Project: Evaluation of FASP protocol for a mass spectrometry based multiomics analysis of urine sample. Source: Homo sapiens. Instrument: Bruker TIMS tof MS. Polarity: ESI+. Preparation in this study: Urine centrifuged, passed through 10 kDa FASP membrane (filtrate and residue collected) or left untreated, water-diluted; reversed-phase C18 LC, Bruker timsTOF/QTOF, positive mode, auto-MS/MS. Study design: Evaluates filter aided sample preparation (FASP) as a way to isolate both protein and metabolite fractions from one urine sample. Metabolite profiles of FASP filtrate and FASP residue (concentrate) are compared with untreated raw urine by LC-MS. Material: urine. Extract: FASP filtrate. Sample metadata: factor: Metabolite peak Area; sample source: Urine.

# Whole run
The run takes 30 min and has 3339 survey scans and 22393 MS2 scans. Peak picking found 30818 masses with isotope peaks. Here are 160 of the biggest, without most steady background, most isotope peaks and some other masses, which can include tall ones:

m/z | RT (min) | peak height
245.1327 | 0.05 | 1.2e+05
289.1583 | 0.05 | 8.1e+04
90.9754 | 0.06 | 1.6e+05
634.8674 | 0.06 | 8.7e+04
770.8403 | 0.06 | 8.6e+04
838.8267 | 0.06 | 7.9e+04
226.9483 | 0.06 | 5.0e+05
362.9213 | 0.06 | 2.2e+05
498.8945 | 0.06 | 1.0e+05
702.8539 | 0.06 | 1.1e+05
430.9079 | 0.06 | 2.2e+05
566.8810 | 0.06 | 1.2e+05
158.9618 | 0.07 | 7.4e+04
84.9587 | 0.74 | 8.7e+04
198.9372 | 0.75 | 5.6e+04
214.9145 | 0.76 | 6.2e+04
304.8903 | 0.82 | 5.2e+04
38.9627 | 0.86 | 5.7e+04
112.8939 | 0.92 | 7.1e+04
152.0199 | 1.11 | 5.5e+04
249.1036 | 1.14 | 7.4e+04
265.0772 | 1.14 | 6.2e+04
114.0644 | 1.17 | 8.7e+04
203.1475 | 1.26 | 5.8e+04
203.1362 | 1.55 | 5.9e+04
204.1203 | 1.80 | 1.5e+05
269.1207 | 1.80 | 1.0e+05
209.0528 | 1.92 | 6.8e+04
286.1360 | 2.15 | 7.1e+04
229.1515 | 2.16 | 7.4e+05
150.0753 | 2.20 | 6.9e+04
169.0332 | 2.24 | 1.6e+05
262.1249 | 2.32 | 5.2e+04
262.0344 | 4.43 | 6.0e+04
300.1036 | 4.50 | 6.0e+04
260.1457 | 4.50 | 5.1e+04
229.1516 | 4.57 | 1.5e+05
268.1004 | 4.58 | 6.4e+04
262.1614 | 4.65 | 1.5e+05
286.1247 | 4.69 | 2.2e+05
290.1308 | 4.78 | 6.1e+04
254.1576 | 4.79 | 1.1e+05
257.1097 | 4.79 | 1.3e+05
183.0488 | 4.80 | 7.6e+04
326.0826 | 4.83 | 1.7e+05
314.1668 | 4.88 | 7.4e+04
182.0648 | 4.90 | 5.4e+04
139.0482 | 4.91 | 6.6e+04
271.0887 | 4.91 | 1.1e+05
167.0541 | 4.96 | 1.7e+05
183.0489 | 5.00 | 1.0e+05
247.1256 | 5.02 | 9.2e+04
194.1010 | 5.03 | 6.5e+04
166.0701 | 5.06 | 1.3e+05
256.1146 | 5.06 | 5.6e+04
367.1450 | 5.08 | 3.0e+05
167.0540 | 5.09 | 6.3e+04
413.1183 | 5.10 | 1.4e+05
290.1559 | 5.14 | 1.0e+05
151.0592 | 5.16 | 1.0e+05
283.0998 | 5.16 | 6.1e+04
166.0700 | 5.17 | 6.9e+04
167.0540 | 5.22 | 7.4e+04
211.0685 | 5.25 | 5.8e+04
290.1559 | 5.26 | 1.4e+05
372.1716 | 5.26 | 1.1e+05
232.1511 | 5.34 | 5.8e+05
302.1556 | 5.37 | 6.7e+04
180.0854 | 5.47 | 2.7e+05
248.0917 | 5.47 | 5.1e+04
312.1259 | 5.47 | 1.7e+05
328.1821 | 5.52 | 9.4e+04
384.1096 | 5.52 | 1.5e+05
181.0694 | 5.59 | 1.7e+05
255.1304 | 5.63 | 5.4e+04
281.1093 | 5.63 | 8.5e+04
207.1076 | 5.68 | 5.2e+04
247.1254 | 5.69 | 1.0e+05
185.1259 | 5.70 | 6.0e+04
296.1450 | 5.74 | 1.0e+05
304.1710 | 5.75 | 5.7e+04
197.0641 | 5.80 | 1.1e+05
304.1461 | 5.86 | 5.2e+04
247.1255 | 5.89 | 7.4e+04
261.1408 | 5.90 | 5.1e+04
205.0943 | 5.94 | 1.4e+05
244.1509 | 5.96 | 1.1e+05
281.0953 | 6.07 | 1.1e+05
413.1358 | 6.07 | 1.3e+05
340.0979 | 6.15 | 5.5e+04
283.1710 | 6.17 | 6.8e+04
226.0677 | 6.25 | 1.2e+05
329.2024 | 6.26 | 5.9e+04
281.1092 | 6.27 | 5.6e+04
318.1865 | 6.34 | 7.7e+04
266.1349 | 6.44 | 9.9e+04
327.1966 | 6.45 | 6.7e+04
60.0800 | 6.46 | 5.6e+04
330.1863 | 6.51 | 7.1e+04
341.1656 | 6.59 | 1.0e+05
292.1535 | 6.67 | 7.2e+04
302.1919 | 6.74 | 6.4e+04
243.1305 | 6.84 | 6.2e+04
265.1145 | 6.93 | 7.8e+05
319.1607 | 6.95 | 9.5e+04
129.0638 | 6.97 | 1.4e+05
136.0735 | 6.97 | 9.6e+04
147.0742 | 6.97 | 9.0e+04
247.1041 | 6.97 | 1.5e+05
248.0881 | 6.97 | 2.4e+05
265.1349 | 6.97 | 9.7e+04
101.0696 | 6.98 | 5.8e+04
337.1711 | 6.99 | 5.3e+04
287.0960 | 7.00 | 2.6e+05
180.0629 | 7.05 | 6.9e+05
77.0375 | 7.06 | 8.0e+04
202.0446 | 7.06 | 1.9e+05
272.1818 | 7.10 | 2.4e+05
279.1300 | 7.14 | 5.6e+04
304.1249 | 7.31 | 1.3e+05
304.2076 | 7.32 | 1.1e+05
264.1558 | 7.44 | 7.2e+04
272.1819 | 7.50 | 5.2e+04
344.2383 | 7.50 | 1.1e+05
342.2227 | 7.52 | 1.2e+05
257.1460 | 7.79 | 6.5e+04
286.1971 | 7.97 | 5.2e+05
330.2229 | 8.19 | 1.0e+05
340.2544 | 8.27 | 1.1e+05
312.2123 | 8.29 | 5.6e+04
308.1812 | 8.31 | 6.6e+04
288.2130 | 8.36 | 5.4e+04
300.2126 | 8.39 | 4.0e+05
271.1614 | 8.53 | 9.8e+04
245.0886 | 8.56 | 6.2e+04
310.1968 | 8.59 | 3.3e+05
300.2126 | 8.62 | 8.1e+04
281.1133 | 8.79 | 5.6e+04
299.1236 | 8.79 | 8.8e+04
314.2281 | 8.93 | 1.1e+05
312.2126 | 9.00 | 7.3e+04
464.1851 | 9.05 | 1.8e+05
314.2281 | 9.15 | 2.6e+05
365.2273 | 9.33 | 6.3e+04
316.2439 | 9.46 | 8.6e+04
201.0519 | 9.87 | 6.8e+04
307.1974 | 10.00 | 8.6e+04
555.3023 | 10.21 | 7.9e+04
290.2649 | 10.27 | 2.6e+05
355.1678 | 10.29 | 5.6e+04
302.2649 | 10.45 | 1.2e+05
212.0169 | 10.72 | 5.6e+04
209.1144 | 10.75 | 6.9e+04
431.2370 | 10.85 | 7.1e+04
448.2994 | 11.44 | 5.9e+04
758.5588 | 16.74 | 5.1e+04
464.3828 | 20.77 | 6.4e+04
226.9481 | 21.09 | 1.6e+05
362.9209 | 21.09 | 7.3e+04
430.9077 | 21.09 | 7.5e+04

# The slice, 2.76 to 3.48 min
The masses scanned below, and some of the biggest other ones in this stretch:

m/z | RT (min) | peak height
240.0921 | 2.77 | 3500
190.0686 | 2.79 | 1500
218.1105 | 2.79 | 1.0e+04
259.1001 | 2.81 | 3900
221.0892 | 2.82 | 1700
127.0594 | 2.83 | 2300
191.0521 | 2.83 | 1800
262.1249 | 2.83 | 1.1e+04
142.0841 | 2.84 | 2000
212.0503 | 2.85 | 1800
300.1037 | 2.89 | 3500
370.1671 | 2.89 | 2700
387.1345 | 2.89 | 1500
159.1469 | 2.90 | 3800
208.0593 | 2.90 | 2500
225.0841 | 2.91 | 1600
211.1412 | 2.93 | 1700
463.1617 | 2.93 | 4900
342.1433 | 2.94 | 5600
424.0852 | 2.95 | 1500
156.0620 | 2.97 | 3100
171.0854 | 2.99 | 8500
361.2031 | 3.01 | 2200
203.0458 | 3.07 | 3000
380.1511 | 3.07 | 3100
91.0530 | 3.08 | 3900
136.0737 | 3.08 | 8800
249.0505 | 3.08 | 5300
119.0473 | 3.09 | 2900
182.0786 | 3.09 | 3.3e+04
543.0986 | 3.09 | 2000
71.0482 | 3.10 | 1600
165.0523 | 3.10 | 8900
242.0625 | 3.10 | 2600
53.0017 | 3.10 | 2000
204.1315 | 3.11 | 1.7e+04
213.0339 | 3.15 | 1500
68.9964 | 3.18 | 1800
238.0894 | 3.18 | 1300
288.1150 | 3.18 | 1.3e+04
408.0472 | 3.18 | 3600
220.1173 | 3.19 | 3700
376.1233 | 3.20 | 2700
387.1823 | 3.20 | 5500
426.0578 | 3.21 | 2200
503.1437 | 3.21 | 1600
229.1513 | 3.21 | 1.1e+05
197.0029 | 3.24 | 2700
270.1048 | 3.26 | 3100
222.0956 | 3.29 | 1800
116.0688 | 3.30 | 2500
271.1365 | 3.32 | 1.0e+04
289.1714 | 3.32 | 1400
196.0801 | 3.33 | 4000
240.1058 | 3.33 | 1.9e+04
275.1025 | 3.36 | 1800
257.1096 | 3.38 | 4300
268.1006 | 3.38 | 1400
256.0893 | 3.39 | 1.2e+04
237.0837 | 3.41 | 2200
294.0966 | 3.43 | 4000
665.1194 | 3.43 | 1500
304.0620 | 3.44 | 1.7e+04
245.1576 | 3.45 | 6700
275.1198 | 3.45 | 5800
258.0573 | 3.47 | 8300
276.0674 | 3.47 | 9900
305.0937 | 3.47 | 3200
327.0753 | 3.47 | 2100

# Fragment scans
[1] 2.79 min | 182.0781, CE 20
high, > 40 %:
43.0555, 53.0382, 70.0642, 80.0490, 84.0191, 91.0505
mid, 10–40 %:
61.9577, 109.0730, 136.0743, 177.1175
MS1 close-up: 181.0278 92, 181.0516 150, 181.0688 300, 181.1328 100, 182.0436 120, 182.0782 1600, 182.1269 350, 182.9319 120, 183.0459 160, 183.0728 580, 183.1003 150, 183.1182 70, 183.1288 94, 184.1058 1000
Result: Tentative composition C9H12NO3+. A better scan would help confirm this. (p = 0.71).
Fragment ions:
m/z 43.0555 C3H7+
m/z 53.0382 C4H5+
m/z 70.0642 C4H8N+
m/z 80.0490 C5H6N+
m/z 136.0743 C8H10NO+ (loss of CH2O2)

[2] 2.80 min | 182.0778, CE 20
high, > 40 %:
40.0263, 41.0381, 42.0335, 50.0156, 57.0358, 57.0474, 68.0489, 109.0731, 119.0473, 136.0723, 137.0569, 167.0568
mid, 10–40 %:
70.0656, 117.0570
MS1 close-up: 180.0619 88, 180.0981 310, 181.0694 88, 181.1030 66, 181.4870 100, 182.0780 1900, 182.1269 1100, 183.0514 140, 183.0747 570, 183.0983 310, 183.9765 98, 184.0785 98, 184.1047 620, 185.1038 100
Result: Composition C9H12NO3+; not identified further. A better scan would help confirm this.

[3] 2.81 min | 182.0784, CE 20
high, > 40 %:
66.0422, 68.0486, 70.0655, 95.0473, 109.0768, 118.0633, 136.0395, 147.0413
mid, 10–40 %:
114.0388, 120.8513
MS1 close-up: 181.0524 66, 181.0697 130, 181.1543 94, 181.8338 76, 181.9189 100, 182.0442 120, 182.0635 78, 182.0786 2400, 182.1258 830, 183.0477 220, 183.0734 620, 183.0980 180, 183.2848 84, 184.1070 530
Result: Composition C9H12NO3+; not identified further. A better scan would help confirm this. (p = 0.93).
Chance of each structure for C9H11NO3 [M+H]+:
Tyrosine, NC(Cc1ccc(O)cc1)C(=O)O (0.05)
o-Tyrosine, NC(Cc1ccccc1O)C(=O)O (0.03)
3-Hydroxyphenylalanine, NC(Cc1cccc(O)c1)C(=O)O (0.03)
not listed (0.89)
Fragment ions:
m/z 68.0486 C4H6N+
m/z 70.0655 C4H8N+
m/z 95.0473 C6H7O+ (loss of C3H5NO2)
m/z 118.0633 C8H8N+ (loss of CH2O2 + H2O)
m/z 136.0395 C7H6NO2+ (loss of C2H6O)

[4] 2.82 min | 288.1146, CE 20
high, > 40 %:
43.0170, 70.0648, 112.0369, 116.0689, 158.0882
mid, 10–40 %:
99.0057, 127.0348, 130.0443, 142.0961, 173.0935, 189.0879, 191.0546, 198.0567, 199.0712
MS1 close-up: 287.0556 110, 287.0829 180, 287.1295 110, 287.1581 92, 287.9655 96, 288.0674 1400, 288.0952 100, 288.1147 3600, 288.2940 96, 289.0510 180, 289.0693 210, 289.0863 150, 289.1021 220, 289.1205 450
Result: Likely formula C11H17N3O6 ([M+H]+, ion C11H18N3O6+). A better scan would help confirm this. (p = 0.90).
Chance of each structure for C11H17N3O6 [M+H]+:
Asp-Gly-Pro, NC(CC(=O)O)C(=O)NCC(=O)N1CCCC1C(=O)O (0.20)
NC(CC(=O)NCC(=O)N1CCCC1C(=O)O)C(=O)O (in silico) (0.12)
not listed (0.68)
Fragment ions:
m/z 43.0170 C2H3O+
m/z 70.0648 C4H8N+
m/z 112.0369 C5H6NO2+
m/z 116.0689 C5H10NO2+
m/z 142.0961 C6H12N3O+
m/z 189.0879 C7H13N2O4+ (loss of C4H5NO2)
m/z 191.0546 C7H11O6+ (loss of C4H7N3)
m/z 199.0712 C8H11N2O4+ (loss of C3H7NO2)

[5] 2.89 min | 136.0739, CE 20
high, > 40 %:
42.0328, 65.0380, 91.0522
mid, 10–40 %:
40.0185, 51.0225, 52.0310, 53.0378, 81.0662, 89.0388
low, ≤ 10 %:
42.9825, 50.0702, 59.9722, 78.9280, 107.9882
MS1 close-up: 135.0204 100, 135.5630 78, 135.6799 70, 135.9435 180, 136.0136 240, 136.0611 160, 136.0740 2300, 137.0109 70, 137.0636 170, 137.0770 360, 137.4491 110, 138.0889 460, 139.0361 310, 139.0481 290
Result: Comes out with scan 1, whose fragments include this mass, so it may be a piece broken off in the ion source. From this scan alone: Composition C8H10NO+; not identified further. (p = 0.94).
Fragment ions:
m/z 40.0185 C2H2N+ (loss of C6H8O)
m/z 42.0328 C2H4N+ (loss of C6H6O)
m/z 51.0225 C4H3+ (loss of C4H7NO)
m/z 53.0378 C4H5+ (loss of C4H5NO)
m/z 65.0380 C5H5+ (loss of C3H5NO)
m/z 89.0388 C7H5+ (loss of CH5NO)
m/z 91.0522 C7H7+ (loss of CH3NO)

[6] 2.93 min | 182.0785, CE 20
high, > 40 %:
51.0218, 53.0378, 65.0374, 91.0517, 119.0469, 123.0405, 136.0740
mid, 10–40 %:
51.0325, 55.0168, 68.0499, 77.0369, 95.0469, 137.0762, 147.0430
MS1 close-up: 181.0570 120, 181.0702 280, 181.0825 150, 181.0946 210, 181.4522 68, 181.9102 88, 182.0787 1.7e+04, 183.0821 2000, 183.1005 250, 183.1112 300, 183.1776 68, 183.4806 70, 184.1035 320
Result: Likely formula C9H11NO3 ([M+H]+, ion C9H12NO3+). (p = 0.97). Likely class: Carboxylic acids and derivatives.
Chance of each structure for C9H11NO3 [M+H]+:
Tyrosine, NC(Cc1ccc(O)cc1)C(=O)O (0.35)
not listed (0.65)
Fragment ions:
m/z 51.0218 C4H3+
m/z 53.0378 C4H5+
m/z 55.0168 C3H3O+
m/z 65.0374 C5H5+
m/z 68.0499 C4H6N+
m/z 77.0369 C6H5+
m/z 95.0469 C6H7O+ (loss of C3H5NO2)
m/z 119.0469 C8H7O+ (loss of CH5NO2)
m/z 136.0740 C8H10NO+ (loss of CH2O2)
m/z 147.0430 C9H7O2+ (loss of H2O + NH3)

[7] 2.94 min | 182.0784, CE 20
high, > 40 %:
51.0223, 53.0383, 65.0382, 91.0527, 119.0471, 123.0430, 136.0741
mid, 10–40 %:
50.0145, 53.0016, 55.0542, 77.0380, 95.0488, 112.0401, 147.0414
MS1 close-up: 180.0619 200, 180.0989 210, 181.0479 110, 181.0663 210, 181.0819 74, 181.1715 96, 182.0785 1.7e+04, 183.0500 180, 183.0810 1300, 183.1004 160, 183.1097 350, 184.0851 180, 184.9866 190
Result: Level 3: related to the [M+H]+ ion of Metyrosine, CC(N)(Cc1ccc(O)cc1)C(=O)O, with -CH2 (-14.0157 Da). Likely C9H11NO3, observed as [M+H]+. The link is tentative.
Fragment ions:
m/z 51.0223 C4H3+
m/z 53.0383 C4H5+
m/z 65.0382 C5H5+
m/z 77.0380 C6H5+
m/z 91.0527 C7H7+ (loss of C2H5NO3)
m/z 95.0488 C6H7O+ (loss of C3H5NO2)
m/z 119.0471 C8H7O+ (loss of CH5NO2)
m/z 123.0430 C7H7O2+ (loss of C2H5NO)
m/z 136.0741 C8H10NO+ (loss of CH2O2)

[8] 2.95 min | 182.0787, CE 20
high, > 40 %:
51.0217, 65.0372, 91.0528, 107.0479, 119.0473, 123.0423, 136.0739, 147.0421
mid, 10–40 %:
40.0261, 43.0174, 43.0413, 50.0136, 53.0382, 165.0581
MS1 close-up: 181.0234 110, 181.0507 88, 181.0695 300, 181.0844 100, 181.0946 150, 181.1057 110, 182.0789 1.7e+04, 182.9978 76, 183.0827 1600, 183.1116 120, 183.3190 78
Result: Composition C9H12NO3+; not identified further. (p = 1.00). Likely class: Carboxylic acids and derivatives.
Fragment ions:
m/z 43.0174 C2H3O+
m/z 51.0217 C4H3+
m/z 53.0382 C4H5+
m/z 65.0372 C5H5+
m/z 91.0528 C7H7+ (loss of C2H5NO3)
m/z 107.0479 C7H7O+ (loss of C2H5NO2)
m/z 119.0473 C8H7O+ (loss of CH5NO2)
m/z 123.0423 C7H7O2+ (loss of C2H5NO)
m/z 136.0739 C8H10NO+ (loss of CH2O2)
m/z 147.0421 C9H7O2+ (loss of H2O + NH3)

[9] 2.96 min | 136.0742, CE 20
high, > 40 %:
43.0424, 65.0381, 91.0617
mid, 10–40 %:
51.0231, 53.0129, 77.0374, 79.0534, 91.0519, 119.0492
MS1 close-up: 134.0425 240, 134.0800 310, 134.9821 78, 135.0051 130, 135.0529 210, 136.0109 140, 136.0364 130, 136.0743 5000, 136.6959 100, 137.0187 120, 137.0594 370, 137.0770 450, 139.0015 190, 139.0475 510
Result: Appears at about the same time as scan 6, which has this ion among its fragments, so it may be a piece broken off in the ion source. Going by this scan only: Composition C8H10NO+; not identified further. (p = 1.00).
Fragment ions:
m/z 51.0231 C4H3+ (loss of C4H7NO)
m/z 65.0381 C5H5+ (loss of C3H5NO)
m/z 77.0374 C6H5+ (loss of C2H5NO)
m/z 79.0534 C6H7+ (loss of C2H3NO)
m/z 91.0519 C7H7+ (loss of CH3NO)
m/z 119.0492 C8H7O+ (loss of NH3)

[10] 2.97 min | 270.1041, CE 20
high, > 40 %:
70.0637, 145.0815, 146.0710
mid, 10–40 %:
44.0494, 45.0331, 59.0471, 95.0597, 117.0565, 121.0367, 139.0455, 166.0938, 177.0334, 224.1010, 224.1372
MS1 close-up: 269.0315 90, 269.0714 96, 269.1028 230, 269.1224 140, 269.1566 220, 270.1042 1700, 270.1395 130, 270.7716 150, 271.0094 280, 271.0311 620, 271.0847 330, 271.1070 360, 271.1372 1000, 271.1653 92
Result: Composition C9H17N3NaO5+; not identified further. This ion alone may not settle the call. (p = 0.93).
Fragment ions:
m/z 44.0494 C2H6N+
m/z 45.0331 C2H5O+
m/z 70.0637 C4H8N+
m/z 95.0597 C5H7N2+
m/z 121.0367 C4H6N2NaO+
m/z 139.0455 C4H8N2NaO2+
m/z 146.0710 C8H8N3+
m/z 166.0938 C6H13N3NaO+
m/z 224.1010 C8H15N3NaO3+ (loss of CH2O2)

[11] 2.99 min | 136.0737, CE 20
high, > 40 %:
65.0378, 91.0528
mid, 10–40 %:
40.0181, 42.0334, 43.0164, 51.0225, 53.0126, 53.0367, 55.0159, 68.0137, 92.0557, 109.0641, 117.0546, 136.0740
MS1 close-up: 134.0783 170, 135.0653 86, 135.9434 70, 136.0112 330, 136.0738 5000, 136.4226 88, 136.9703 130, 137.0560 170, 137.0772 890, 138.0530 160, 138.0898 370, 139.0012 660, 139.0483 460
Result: Elutes with scan 6, which has this ion among its fragments, so it may be a piece formed before the scan. From this scan alone: Composition C8H10NO+; not identified further. (p = 1.00).
Fragment ions:
m/z 40.0181 C2H2N+ (loss of C6H8O)
m/z 42.0334 C2H4N+ (loss of C6H6O)
m/z 43.0164 C2H3O+ (loss of C6H7N)
m/z 51.0225 C4H3+ (loss of C4H7NO)
m/z 53.0367 C4H5+ (loss of C4H5NO)
m/z 55.0159 C3H3O+ (loss of C5H7N)
m/z 65.0378 C5H5+ (loss of C3H5NO)
m/z 68.0137 C3H2NO+ (loss of C5H8)
m/z 91.0528 C7H7+ (loss of CH3NO)
m/z 109.0641 C7H9O+ (loss of HCN)
m/z 136.0740 precursor

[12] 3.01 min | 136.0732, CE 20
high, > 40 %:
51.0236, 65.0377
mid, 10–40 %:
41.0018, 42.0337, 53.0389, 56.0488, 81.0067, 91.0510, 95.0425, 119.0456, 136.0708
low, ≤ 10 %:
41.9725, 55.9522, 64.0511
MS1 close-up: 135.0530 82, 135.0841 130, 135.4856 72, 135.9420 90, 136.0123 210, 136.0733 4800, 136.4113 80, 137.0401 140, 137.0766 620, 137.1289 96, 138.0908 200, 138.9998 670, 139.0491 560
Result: Comes out with scan 6, whose fragments include this mass, so it may be a piece broken off in the ion source. Going by this scan only: Composition C8H10NO+; not identified further. Possibly formed in the source. (p = 1.00).
Fragment ions:
m/z 41.0018 C2HO+ (loss of C6H9N)
m/z 42.0337 C2H4N+ (loss of C6H6O)
m/z 51.0236 C4H3+ (loss of C4H7NO)
m/z 53.0389 C4H5+ (loss of C4H5NO)
m/z 56.0488 C3H6N+ (loss of C5H4O)
m/z 65.0377 C5H5+ (loss of C3H5NO)

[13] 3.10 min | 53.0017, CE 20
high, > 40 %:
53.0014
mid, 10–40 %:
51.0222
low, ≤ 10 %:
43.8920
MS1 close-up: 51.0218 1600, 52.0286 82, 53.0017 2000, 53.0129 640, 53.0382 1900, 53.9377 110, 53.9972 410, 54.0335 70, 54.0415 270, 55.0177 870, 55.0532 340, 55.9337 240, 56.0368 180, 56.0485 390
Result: Tentative composition C3HO+. Possibly formed in the source. The spectrum may be mixed.

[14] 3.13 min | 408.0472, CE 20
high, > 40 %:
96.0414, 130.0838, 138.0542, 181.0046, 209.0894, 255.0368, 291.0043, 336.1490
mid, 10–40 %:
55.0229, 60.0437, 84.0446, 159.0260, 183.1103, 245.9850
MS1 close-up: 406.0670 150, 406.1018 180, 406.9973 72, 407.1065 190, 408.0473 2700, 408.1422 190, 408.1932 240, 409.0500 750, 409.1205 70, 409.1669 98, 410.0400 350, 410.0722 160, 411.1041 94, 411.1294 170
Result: Low-mass fragments fit 84.0446 C4H6NO+, 60.0437 C2H6NO+. No formula scored well. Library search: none.

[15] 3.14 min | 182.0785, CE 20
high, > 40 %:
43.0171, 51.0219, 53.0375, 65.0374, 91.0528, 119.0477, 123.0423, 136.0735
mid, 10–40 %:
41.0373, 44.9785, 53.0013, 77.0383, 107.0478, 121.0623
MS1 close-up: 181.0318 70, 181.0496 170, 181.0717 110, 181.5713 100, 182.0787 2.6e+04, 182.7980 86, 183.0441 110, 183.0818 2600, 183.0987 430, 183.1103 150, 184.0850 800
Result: Tentative composition C9H12NO3+. (p = 0.87).
Fragment ions:
m/z 41.0373 C3H5+
m/z 43.0171 C2H3O+
m/z 51.0219 C4H3+
m/z 53.0013 C3HO+
m/z 53.0375 C4H5+
m/z 65.0374 C5H5+
m/z 77.0383 C6H5+
m/z 91.0528 C7H7+ (loss of C2H5NO3)
m/z 107.0478 C7H7O+ (loss of C2H5NO2)
m/z 119.0477 C8H7O+ (loss of CH5NO2)
m/z 121.0623 C8H9O+ (loss of CH3NO2)
m/z 123.0423 C7H7O2+ (loss of C2H5NO)
m/z 136.0735 C8H10NO+ (loss of CH2O2)

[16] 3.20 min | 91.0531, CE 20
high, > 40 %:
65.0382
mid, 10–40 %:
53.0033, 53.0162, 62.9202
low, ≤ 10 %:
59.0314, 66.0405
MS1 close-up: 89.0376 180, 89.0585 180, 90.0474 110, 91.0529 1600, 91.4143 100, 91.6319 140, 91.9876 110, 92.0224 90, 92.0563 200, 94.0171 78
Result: Composition C7H7+; not identified further. A better scan would help confirm this. (p = 0.97).
Fragment ions:
m/z 65.0382 C5H5+ (loss of C2H2)

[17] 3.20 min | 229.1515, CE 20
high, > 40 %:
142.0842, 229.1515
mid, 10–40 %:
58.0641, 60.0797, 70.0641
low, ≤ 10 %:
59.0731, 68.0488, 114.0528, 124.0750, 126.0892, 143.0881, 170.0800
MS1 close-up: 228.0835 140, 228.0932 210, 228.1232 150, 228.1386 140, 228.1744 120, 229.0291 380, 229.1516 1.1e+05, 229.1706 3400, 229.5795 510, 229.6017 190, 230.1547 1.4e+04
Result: Tentatively Tmap, CC(C(=O)N1CCCC1C(=O)[O-])[N+](C)(C)C (C11H21N2O3, [M]+). (p = 0.70).
Chance of each structure for C11H20N2O3 [M]+:
Tmap, CC(C(=O)N1CCCC1C(=O)[O-])[N+](C)(C)C (0.70)
not listed (0.30)
Fragment ions:
m/z 58.0641 C3H8N+
m/z 60.0797 C3H10N+
m/z 68.0488 C4H6N+
m/z 70.0641 C4H8N+
m/z 114.0528 C5H8NO2+
m/z 124.0750 C7H10NO+
m/z 126.0892 C7H12NO+
m/z 142.0842 C7H12NO2+ (loss of C4H9NO)
m/z 170.0800 C8H12NO3+ (loss of C3H9N)
m/z 229.1515 precursor

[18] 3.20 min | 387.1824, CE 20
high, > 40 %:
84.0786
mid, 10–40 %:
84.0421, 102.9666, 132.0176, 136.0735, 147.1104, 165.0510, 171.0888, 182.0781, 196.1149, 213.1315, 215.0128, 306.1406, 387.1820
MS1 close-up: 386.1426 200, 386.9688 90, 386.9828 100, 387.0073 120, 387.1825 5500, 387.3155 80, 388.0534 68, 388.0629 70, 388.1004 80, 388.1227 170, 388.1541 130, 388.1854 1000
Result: Low-mass fragments fit 147.1104 C6H15N2O2+, 84.0786 C5H10N+. No formula scored well. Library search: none.

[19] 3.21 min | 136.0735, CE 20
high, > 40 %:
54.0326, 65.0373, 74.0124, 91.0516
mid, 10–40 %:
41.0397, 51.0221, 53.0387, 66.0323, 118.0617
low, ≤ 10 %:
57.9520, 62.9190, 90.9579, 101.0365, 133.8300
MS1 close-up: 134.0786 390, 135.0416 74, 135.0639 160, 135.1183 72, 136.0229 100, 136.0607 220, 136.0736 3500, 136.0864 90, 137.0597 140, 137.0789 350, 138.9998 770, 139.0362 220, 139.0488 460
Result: This mass peaks at the same time as that of scan 6, whose fragments include this mass, so it may be a piece broken off in the ion source. Going by this scan only: Composition C8H10NO+; not identified further. A better scan would help confirm this. (p = 0.98).
Fragment ions:
m/z 41.0397 C3H5+ (loss of C5H5NO)
m/z 51.0221 C4H3+ (loss of C4H7NO)
m/z 53.0387 C4H5+ (loss of C4H5NO)
m/z 54.0326 C3H4N+ (loss of C5H6O)
m/z 65.0373 C5H5+ (loss of C3H5NO)
m/z 66.0323 C4H4N+ (loss of C4H6O)
m/z 101.0365 C8H5+ (loss of H2O + NH3)

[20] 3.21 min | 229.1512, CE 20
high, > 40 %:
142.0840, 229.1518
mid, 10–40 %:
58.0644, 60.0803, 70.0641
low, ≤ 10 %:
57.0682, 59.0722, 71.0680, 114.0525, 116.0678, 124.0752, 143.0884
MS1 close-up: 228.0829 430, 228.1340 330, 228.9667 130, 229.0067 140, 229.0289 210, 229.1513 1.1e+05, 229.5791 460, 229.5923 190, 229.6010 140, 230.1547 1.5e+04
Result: Tentatively Tmap, CC(C(=O)N1CCCC1C(=O)[O-])[N+](C)(C)C (C11H21N2O3, [M]+). (p = 0.69). Likely class: Carboxylic acids and derivatives.
Chance of each structure for C11H20N2O3 [M]+:
Tmap, CC(C(=O)N1CCCC1C(=O)[O-])[N+](C)(C)C (0.69)
not listed (0.31)
Fragment ions:
m/z 57.0682 C4H9+
m/z 58.0644 C3H8N+
m/z 60.0803 C3H10N+
m/z 70.0641 C4H8N+
m/z 114.0525 C5H8NO2+
m/z 124.0752 C7H10NO+
m/z 142.0840 C7H12NO2+ (loss of C4H9NO)
m/z 229.1518 precursor

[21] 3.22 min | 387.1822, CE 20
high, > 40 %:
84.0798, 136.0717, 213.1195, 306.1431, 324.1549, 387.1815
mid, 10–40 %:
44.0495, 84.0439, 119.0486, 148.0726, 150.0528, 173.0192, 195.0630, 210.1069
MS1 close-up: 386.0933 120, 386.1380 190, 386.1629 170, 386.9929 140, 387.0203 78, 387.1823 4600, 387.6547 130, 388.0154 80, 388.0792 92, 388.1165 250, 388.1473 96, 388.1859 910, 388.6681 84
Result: Low-mass fragments fit 84.0798 C5H10N+, 44.0495 C2H6N+. No formula scored well. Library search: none.

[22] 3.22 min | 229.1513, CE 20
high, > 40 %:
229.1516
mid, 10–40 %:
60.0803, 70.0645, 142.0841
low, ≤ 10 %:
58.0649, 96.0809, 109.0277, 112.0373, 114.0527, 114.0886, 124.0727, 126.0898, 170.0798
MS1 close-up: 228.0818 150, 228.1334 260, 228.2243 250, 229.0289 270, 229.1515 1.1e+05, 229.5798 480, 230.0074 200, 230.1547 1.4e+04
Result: Tentative composition C11H21N2O3+. (p = 0.65).
Fragment ions:
m/z 58.0649 C3H8N+
m/z 60.0803 C3H10N+
m/z 70.0645 C4H8N+
m/z 114.0527 C5H8NO2+
m/z 126.0898 C7H12NO+
m/z 142.0841 C7H12NO2+ (loss of C4H9NO)
m/z 170.0798 C8H12NO3+ (loss of C3H9N)
m/z 229.1516 precursor

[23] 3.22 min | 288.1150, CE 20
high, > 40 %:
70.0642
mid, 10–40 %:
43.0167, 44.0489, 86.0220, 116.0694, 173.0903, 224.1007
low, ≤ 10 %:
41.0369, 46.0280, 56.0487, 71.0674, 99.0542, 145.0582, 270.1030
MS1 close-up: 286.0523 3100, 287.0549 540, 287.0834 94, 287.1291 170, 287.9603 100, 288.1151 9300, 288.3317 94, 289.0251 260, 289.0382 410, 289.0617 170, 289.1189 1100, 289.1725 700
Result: Likely formula C11H17N3O6 ([M+H]+, ion C11H18N3O6+). A better scan would help confirm this. (p = 0.92).
Chance of each structure for C11H17N3O6 [M+H]+:
Asp-Gly-Pro, NC(CC(=O)O)C(=O)NCC(=O)N1CCCC1C(=O)O (0.20)
NC(CC(=O)NCC(=O)N1CCCC1C(=O)O)C(=O)O (in silico) (0.12)
not listed (0.68)
Fragment ions:
m/z 41.0369 C3H5+
m/z 43.0167 C2H3O+
m/z 44.0489 C2H6N+
m/z 46.0280 CH4NO+
m/z 56.0487 C3H6N+
m/z 70.0642 C4H8N+
m/z 86.0220 C3H4NO2+
m/z 99.0542 C4H7N2O+
m/z 116.0694 C5H10NO2+
m/z 145.0582 C5H9N2O3+
m/z 173.0903 C7H13N2O3+
m/z 224.1007 C10H14N3O3+ (loss of CH2O2 + H2O)

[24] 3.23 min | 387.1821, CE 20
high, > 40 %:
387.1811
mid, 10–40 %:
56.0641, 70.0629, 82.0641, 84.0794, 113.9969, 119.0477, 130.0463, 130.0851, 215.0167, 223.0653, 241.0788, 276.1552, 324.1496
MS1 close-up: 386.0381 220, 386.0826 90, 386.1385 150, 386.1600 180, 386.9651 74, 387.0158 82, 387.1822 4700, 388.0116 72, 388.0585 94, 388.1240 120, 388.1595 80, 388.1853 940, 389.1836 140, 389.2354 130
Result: Low-mass fragments fit 84.0794 C5H10N+, 70.0629 C4H8N+. No formula scored well. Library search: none.

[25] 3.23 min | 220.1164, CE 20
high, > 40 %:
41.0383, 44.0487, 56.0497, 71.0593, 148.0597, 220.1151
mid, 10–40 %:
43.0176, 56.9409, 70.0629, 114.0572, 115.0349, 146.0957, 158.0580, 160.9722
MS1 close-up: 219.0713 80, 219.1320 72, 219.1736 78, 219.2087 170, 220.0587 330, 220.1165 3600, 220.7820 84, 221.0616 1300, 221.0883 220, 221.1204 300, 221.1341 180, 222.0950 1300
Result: Low-mass fragments fit 71.0593 C3H7N2+, 70.0629 C4H8N+, 56.0497 C3H6N+, 44.0487 C2H6N+, 43.0176 C2H3O+, 41.0383 C3H5+. Candidate ion formulas, none certain: C9H18NO5+, score 0.39. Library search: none.

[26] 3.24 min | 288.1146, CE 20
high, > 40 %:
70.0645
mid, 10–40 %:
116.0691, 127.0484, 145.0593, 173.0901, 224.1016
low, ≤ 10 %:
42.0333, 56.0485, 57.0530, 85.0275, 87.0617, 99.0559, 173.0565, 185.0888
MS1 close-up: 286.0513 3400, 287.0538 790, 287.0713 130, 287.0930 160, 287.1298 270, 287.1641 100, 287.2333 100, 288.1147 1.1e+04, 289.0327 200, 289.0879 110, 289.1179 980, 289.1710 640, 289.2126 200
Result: Likely formula C11H17N3O6 ([M+H]+, ion C11H18N3O6+). (p = 0.96).
Chance of each structure for C11H17N3O6 [M+H]+:
Asp-Gly-Pro, NC(CC(=O)O)C(=O)NCC(=O)N1CCCC1C(=O)O (0.22)
NC(CC(=O)NCC(=O)N1CCCC1C(=O)O)C(=O)O (in silico) (0.14)
not listed (0.64)
Fragment ions:
m/z 42.0333 C2H4N+
m/z 56.0485 C3H6N+
m/z 70.0645 C4H8N+
m/z 85.0275 C4H5O2+
m/z 99.0559 C4H7N2O+
m/z 116.0691 C5H10NO2+
m/z 127.0484 C5H7N2O2+
m/z 145.0593 C5H9N2O3+
m/z 173.0565 C6H9N2O4+
m/z 173.0901 C7H13N2O3+
m/z 224.1016 C10H14N3O3+ (loss of CH2O2 + H2O)

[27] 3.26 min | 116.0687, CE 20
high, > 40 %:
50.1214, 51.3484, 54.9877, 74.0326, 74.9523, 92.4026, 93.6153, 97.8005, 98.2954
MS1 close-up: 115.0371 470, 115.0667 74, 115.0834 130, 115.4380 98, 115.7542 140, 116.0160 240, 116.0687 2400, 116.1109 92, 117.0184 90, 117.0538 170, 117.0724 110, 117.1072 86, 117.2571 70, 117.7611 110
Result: Composition C5H10NO2+; not identified further. A better scan would help confirm this. Much of the strong signal is not assigned to this ion.

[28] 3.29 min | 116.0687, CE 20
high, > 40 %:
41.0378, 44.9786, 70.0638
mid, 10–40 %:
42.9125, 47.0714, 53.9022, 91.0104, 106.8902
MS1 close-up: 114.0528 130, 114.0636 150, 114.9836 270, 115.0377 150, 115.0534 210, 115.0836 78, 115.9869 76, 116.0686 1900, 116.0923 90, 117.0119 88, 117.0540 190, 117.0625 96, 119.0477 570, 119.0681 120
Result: Composition C5H10NO2+; not identified further. (p = 0.91). Likely class: Carboxylic acids and derivatives. A better scan would help confirm this.
Chance of each structure for C5H9NO2 [M+H]+:
Proline, O=C(O)C1CCCN1 (0.28)
not listed (0.72)
Fragment ions:
m/z 41.0378 C3H5+ (loss of C2H5NO2)
m/z 70.0638 C4H8N+ (loss of CH2O2)

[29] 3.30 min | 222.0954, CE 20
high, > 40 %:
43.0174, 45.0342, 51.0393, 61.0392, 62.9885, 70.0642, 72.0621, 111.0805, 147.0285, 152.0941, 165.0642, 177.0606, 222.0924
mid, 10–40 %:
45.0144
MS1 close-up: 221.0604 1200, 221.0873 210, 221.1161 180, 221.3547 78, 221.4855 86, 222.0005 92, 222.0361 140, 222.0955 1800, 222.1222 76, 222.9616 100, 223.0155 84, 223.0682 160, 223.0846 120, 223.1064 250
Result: Low-mass fragments fit 70.0642 C4H8N+, 45.0342 C2H5O+, 43.0174 C2H3O+. No formula scored well. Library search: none.

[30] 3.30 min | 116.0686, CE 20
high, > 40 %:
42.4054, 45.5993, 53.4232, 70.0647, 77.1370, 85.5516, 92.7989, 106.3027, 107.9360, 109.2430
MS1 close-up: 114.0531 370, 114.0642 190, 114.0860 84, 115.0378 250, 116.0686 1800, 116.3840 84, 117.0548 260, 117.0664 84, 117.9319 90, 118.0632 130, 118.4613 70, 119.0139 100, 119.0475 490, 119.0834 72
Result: Composition C5H10NO2+; not identified further. A better scan would help confirm this. Much of the strong signal is not assigned to this ion.

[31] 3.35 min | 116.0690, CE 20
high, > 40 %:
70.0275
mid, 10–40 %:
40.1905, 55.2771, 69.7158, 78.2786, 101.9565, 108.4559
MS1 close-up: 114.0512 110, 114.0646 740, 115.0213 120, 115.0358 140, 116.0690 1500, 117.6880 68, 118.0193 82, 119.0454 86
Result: Tentative composition C5H10NO2+. Possibly formed in the source. Much of the strong signal is not assigned to this ion.

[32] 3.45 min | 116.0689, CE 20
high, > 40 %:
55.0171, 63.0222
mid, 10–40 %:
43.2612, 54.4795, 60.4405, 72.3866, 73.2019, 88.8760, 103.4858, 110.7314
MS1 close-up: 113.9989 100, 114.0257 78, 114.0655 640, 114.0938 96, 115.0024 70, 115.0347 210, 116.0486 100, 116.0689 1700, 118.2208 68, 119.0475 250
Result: Tentative composition C5H10NO2+. (p = 0.52).
Fragment ions:
m/z 55.0171 C3H3O+ (loss of C2H7NO)
m/z 63.0222 C5H3+ (loss of 2 H2O + NH3)

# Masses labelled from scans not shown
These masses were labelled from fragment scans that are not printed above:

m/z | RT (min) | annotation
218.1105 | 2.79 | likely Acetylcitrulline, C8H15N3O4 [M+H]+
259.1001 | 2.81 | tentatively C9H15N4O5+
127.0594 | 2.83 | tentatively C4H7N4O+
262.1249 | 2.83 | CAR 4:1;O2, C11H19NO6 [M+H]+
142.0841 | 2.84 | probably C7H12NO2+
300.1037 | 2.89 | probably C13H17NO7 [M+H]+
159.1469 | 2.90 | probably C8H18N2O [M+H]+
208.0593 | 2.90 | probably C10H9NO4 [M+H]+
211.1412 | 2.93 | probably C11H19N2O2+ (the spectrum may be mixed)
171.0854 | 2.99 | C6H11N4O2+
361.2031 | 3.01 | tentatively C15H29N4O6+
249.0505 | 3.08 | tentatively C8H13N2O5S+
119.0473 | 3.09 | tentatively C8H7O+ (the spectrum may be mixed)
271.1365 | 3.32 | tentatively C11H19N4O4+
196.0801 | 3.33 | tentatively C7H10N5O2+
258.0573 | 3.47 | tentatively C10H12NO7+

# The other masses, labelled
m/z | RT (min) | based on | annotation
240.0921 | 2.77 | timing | probably [M+Na]+ of the molecule that gives 218.1105 (likely Acetylcitrulline)
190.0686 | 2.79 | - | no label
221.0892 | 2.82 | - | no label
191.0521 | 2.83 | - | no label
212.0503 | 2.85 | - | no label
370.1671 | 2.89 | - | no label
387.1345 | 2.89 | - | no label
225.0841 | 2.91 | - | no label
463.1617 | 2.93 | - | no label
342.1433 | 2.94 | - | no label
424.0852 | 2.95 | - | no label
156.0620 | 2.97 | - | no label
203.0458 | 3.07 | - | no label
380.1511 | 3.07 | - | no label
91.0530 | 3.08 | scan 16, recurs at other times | probably C7H7+ (perhaps background, or a peak's tail)
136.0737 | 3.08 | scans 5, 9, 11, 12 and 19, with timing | C8H10NO+, probably an in-source fragment of the molecule that gives 182.0786 (C9H11NO3)
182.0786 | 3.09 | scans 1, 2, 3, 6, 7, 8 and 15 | probably C9H11NO3 [M+H]+
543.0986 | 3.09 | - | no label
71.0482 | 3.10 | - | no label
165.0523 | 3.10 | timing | probably [M+H-NH3]+ of the molecule that gives 182.0786 (C9H11NO3)
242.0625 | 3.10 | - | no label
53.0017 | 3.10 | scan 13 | tentatively C3HO+ (the spectrum may be mixed)
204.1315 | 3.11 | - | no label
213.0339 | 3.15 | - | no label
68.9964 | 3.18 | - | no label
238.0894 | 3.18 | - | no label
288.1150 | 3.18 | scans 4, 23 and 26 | probably C11H17N3O6 [M+H]+
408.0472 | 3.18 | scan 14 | no label
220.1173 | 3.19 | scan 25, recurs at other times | no label (perhaps background, or a peak's tail)
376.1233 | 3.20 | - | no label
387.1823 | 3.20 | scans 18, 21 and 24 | no label
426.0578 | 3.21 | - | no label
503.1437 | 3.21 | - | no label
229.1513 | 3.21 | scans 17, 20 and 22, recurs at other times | tentatively Tmap, C11H21N2O3 [M]+ (perhaps background, or a peak's tail)
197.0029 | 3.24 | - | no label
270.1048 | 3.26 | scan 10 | probably C9H17N3NaO5+
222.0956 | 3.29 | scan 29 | no label
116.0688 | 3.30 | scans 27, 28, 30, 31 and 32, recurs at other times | probably C5H10NO2+ (the spectrum may be mixed) (perhaps background, or a peak's tail)
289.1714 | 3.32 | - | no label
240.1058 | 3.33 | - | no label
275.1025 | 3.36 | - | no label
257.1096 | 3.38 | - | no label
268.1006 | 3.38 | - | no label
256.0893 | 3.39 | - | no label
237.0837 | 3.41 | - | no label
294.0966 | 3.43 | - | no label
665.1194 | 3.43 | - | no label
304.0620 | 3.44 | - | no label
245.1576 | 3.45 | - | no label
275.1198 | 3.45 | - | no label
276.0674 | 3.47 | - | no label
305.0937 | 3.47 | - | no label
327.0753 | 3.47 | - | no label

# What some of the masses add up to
- At 2.79 min, 2 masses probably come from one molecule, likely Acetylcitrulline (C8H15N3O4): 218.1105 [M+H]+ and 240.0921 [M+Na]+.
- At 3.09 min, 3 masses probably come from one molecule, C9H11NO3: 182.0786 [M+H]+, 165.0523 [M+H-NH3]+ and 136.0737 fragment.